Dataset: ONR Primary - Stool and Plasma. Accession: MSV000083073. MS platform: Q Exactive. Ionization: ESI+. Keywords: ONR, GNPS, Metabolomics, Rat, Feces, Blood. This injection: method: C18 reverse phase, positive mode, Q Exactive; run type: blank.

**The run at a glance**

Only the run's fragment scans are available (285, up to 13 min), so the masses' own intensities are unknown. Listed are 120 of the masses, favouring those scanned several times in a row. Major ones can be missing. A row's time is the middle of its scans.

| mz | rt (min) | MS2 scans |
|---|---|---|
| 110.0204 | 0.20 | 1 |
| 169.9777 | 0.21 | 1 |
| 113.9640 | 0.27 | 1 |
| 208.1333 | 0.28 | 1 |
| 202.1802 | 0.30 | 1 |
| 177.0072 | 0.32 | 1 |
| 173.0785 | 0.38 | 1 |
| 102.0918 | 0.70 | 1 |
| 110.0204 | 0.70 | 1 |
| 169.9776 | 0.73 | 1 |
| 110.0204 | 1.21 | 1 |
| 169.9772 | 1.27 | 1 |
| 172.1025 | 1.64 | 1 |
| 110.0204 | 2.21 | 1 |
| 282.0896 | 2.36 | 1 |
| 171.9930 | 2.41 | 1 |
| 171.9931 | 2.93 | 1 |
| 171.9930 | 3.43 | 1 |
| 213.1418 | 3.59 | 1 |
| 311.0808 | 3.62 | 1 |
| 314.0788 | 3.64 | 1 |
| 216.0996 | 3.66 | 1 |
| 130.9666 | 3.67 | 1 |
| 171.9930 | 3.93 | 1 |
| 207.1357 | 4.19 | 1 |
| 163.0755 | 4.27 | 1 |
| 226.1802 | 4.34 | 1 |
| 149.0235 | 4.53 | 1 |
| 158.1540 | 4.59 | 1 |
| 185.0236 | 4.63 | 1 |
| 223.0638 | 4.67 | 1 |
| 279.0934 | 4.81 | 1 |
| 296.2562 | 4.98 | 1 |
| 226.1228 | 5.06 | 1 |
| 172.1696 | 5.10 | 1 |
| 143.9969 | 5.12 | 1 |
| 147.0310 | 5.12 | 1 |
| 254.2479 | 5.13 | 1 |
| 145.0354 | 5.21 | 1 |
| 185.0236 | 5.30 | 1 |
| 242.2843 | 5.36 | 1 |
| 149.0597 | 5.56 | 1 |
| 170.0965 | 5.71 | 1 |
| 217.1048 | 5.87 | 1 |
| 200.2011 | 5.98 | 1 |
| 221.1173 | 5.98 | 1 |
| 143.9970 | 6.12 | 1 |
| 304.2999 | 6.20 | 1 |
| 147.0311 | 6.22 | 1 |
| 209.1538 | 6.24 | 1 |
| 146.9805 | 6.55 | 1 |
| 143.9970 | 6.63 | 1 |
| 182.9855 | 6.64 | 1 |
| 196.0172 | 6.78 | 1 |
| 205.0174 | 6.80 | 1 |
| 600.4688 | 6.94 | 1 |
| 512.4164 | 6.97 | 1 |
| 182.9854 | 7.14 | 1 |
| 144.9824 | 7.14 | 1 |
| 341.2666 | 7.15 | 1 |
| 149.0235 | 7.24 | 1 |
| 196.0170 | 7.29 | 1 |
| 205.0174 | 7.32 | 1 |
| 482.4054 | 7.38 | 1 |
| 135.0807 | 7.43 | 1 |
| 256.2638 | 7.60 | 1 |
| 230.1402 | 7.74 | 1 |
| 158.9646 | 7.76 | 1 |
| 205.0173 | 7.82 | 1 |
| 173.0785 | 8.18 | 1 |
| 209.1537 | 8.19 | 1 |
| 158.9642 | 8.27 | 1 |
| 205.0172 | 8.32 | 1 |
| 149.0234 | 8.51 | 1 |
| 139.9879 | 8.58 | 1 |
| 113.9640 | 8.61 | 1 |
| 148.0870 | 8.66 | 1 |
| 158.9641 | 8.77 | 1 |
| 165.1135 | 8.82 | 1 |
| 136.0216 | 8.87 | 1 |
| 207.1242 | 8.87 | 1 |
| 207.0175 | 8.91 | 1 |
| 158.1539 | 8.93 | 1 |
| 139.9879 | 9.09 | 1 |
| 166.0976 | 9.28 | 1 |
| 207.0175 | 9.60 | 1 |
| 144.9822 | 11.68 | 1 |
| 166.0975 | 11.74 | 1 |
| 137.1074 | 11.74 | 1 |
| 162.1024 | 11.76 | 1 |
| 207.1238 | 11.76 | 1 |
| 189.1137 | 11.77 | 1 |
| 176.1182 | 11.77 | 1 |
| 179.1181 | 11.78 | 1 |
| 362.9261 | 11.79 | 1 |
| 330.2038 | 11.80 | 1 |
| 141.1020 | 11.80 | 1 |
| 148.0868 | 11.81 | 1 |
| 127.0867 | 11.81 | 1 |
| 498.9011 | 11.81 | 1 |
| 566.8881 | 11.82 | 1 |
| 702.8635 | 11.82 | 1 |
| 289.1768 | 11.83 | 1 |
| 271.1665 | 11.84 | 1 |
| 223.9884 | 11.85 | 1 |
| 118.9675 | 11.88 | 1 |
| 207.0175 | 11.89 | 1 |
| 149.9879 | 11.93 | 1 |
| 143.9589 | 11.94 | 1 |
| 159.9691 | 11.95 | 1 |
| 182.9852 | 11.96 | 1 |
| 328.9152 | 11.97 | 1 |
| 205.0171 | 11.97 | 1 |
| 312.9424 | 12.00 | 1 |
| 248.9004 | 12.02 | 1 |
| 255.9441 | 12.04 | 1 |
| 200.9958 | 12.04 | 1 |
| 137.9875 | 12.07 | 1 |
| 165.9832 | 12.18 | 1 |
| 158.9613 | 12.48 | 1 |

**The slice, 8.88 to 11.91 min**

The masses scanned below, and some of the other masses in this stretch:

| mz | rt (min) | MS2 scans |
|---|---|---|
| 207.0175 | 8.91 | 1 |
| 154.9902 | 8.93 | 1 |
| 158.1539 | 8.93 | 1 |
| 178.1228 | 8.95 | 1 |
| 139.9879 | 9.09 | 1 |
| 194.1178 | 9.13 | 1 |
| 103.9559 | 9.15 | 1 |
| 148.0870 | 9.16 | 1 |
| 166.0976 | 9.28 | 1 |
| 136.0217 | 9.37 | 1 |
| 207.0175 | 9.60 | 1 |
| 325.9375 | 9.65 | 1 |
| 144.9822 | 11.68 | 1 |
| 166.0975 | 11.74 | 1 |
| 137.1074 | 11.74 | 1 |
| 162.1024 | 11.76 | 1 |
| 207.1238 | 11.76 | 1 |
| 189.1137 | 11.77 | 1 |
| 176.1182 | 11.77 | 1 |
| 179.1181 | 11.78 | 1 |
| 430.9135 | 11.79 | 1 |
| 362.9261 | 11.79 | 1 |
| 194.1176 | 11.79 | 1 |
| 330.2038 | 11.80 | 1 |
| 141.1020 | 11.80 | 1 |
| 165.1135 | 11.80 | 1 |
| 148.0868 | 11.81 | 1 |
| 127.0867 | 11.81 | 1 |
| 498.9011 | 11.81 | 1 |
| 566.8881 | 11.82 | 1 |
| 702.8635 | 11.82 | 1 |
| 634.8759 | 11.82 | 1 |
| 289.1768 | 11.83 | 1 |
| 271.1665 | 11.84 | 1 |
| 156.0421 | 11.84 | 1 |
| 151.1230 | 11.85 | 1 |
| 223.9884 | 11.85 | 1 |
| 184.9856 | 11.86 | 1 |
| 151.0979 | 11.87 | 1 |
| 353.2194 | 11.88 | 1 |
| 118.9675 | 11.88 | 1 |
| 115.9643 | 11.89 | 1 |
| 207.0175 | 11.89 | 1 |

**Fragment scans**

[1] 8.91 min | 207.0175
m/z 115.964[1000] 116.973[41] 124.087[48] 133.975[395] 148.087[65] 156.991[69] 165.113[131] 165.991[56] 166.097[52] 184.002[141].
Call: No formula scored well. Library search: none.

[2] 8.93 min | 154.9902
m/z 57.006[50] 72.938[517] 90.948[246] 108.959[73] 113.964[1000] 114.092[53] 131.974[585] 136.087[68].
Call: Likely inorganic or metal-containing ion.

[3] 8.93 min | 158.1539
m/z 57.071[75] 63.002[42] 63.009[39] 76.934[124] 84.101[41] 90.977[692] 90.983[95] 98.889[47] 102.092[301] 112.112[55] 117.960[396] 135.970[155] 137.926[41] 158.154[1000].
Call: Likely formula C9H19NO ([M+H]+, ion C9H20NO+).

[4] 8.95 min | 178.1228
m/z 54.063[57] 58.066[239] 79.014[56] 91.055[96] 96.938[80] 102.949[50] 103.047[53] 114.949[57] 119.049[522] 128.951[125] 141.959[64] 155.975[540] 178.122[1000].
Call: The ion is C11H16NO+.

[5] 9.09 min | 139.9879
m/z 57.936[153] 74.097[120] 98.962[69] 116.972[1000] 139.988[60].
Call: Likely inorganic or metal-containing ion. A better scan would help confirm this.

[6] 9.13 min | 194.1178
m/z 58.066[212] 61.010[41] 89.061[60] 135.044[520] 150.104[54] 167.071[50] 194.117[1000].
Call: Ion formula probably C11H16NO2+.
Peaks: m/z 58.066 C3H8N+ (C8H8O2 lost); m/z 135.044 C8H7O2+ (C3H9N lost); m/z 150.104 C10H14O+•; m/z 194.117 C11H16NO2+ (precursor)
Possible structures for C11H16NO2 [M]+ (probability): (3-carboxyphenyl)methyl-trimethylazanium, C[N+](C)(C)Cc1cccc(C(=O)O)c1, p=0.47; (4-carboxyphenyl)methyl-trimethylazanium, C[N+](C)(C)Cc1ccc(C(=O)O)cc1, p=0.05; other, p=0.48

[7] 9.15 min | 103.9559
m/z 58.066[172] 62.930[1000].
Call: Likely inorganic or metal-containing ion. A better scan would help confirm this.

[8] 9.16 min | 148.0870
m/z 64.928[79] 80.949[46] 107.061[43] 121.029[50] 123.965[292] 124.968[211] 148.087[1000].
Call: Ion formula probably C8H10N3+.

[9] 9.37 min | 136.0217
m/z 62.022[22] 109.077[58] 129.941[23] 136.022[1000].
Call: Ion formula probably C7H6NS+. A better scan would help confirm this.

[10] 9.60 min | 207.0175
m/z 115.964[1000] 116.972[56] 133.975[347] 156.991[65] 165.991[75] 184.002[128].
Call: Likely inorganic or metal-containing ion. A better scan would help confirm this.

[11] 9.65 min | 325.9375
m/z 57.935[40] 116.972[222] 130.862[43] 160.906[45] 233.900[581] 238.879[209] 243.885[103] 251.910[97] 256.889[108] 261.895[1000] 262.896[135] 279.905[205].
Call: Likely inorganic or metal-containing ion.

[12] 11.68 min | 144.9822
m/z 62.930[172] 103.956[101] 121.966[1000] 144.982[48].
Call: Likely inorganic or metal-containing ion.

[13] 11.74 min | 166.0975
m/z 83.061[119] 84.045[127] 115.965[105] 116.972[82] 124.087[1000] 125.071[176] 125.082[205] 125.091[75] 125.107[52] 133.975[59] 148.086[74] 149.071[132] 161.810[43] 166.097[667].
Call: Likely formula C8H11N3O ([M+H]+, ion C8H12N3O+).
Peaks: m/z 83.061 C4H7N2+ (C4H5NO lost); m/z 84.045 C4H6NO+ (C4H6N2 lost); m/z 124.087 C6H10N3+ (C2H2O lost); m/z 125.071 C6H9N2O+ (C2H3N lost); m/z 148.086 C8H10N3+ (H2O lost); m/z 149.071 C8H9N2O+ (NH3 lost); m/z 166.097 C8H12N3O+ (precursor)
Possible structures for C8H11N3O [M+H]+ (probability): N-(2,5-dimethylpyrimidin-4-yl)acetamide, CC(=O)Nc1nc(C)ncc1C (in silico), p=0.09; CC(=O)Nc1cnc(C)nc1C (in silico), p=0.04; CC(=O)Nc1nc(C)cnc1C (in silico), p=0.04; other, p=0.83

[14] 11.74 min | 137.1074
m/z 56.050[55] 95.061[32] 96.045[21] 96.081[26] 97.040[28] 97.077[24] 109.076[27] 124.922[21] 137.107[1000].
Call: The ion is C8H13N2+. A better scan would help confirm this.
Peaks: m/z 56.050 C3H6N+ (C5H7N lost); m/z 95.061 C5H7N2+ (C3H6 lost); m/z 96.081 C6H10N+ (C2H3N lost); m/z 109.076 C6H9N2+ (C2H4 lost); m/z 137.107 C8H13N2+ (precursor)

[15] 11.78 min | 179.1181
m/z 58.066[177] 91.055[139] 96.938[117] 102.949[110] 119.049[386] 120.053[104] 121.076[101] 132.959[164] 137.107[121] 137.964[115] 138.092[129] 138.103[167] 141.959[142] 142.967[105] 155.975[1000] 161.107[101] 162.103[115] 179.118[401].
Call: Losses from the precursor: H2O to 161.107, C2H2O to 137.107. No formula scored well. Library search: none.

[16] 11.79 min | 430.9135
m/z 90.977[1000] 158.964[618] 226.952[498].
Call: Likely salt cluster ion.

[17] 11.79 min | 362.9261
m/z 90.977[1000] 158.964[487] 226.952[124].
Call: Likely salt cluster ion.

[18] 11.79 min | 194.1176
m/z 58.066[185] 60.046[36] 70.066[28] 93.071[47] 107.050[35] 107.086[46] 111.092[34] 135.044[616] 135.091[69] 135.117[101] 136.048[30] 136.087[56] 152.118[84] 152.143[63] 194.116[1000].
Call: Likely formula C11H15NO2 ([M+H]+, ion C11H16NO2+). A better scan would help confirm this.
Peaks: m/z 58.066 C3H8N+ (C8H8O2 lost); m/z 70.066 C4H8N+ (C7H8O2 lost); m/z 93.071 C7H9+ (C4H7NO2 lost); m/z 107.050 C7H7O+ (C4H9NO lost); m/z 107.086 C8H11+ (C3H5NO2 lost); m/z 135.044 C8H7O2+ (C3H9N lost); m/z 135.117 C10H15+ (CHNO2 lost); m/z 194.116 C11H16NO2+ (precursor)

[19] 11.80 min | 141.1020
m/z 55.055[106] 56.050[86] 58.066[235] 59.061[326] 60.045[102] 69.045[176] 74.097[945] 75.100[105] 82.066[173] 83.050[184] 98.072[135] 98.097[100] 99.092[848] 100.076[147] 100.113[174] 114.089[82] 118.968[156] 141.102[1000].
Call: Likely formula C7H12N2O ([M+H]+, ion C7H13N2O+).
Peaks: m/z 55.055 C4H7+ (C3H6N2O lost); m/z 56.050 C3H6N+ (C4H7NO lost); m/z 58.066 C3H8N+ (C4H5NO lost); m/z 59.061 C2H7N2+ (C5H6O lost); m/z 60.045 C2H6NO+ (C5H7N lost); m/z 69.045 C3H5N2+ (C4H8O lost); m/z 74.097 C4H12N+ (C3HNO lost); m/z 82.066 C5H8N+ (C2H5NO lost); m/z 83.050 C5H7O+ (C2H6N2 lost); m/z 98.097 C6H12N+ (HNCO lost); m/z 99.092 C5H11N2+ (C2H2O lost); m/z 100.076 C5H10NO+ (C2H3N lost); m/z 141.102 C7H13N2O+ (precursor)

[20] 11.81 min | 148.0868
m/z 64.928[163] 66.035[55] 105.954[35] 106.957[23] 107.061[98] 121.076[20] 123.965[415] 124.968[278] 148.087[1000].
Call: Ion formula probably C8H10N3+.

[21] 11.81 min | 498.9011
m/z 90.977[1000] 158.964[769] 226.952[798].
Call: Likely salt cluster ion.

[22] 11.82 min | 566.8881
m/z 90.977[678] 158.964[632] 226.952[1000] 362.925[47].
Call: Likely salt cluster ion.

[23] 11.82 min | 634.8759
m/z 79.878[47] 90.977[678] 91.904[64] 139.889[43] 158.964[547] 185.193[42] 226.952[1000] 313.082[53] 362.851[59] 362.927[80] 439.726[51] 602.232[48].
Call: Likely salt cluster ion.

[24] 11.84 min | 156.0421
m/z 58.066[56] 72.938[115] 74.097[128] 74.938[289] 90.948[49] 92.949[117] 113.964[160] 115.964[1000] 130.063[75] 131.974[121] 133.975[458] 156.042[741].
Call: Likely inorganic or metal-containing ion.

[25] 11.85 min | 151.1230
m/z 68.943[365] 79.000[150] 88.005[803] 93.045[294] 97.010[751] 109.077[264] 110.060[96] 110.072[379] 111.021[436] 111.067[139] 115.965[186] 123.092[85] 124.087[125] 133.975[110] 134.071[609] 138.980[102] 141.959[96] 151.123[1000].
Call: Ion formula probably C9H15N2+. The call may need more than this one scan. Much of the strong signal is not assigned to this ion.

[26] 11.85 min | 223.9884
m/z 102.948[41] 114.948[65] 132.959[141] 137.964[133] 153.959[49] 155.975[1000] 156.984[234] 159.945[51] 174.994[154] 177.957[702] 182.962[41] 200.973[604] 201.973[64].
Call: Likely inorganic or metal-containing ion.

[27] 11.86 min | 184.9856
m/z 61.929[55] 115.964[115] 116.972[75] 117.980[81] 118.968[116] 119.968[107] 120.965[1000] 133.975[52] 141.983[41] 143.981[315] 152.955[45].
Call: Likely inorganic or metal-containing ion.

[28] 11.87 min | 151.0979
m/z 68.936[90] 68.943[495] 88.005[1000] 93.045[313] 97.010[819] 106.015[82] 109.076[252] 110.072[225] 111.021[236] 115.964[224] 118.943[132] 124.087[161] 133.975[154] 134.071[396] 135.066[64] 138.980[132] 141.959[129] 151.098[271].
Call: The ion is C7H11N4+. A better scan would help confirm this. Much of the strong signal is not assigned to this ion.

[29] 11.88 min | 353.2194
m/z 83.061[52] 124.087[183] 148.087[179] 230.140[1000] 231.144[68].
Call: Ion formula probably C18H25N8+. Another ion of the same compound would help confirm this.
Peaks: m/z 83.061 C4H7N2+; m/z 124.087 C6H10N3+; m/z 148.087 C8H10N3+; m/z 230.140 C12H16N5+ (C6H9N3 lost)

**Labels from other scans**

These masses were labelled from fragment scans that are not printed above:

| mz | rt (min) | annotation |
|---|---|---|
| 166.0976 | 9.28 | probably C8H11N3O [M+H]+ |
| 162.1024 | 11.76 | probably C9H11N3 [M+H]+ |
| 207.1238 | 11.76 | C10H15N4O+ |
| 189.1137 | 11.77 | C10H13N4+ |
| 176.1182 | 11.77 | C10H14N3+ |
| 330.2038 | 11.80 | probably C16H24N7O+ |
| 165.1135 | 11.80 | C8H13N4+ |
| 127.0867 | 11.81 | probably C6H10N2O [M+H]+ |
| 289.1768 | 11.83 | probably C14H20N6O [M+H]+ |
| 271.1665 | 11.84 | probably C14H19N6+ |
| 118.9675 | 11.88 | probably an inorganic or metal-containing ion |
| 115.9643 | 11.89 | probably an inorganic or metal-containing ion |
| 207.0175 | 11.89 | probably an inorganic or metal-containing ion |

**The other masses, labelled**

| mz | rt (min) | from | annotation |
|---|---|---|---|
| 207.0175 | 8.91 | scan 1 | unknown |
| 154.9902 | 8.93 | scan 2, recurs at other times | probably an inorganic or metal-containing ion (perhaps background, or a peak's tail) |
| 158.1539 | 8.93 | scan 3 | probably C9H19NO [M+H]+ |
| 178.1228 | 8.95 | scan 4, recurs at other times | probably C11H16NO+ (perhaps background, or a peak's tail) |
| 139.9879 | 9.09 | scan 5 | probably an inorganic or metal-containing ion |
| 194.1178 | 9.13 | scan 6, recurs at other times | tentatively C11H16NO2+ (perhaps background, or a peak's tail) |
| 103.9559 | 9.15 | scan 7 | probably an inorganic or metal-containing ion |
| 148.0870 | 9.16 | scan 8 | tentatively C8H10N3+ |
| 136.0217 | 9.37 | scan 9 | tentatively C7H6NS+ |
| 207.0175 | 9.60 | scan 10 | probably an inorganic or metal-containing ion |
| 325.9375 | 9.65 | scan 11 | probably an inorganic or metal-containing ion |
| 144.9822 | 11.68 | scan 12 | probably an inorganic or metal-containing ion |
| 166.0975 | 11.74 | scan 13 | probably C8H11N3O [M+H]+ |
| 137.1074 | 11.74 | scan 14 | probably C8H13N2+ |
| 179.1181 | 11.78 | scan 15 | unknown |
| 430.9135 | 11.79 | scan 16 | probably a salt cluster ion |
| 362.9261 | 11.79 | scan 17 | probably a salt cluster ion |
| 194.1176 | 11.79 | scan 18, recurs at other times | probably C11H15NO2 [M+H]+ (perhaps background, or a peak's tail) |
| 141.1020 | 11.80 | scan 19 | probably C7H12N2O [M+H]+ |
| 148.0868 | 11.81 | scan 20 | tentatively C8H10N3+ |
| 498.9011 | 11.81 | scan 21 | probably a salt cluster ion |
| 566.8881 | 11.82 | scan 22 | probably a salt cluster ion |
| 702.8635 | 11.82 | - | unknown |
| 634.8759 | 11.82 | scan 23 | probably a salt cluster ion |
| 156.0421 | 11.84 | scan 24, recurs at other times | probably an inorganic or metal-containing ion (perhaps background, or a peak's tail) |
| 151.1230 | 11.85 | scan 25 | tentatively C9H15N2+ (the spectrum may be mixed) |
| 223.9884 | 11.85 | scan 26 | probably an inorganic or metal-containing ion |
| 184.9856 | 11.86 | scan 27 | probably an inorganic or metal-containing ion |
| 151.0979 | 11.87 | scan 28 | probably C7H11N4+ (the spectrum may be mixed) |
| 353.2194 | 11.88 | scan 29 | tentatively C18H25N8+ |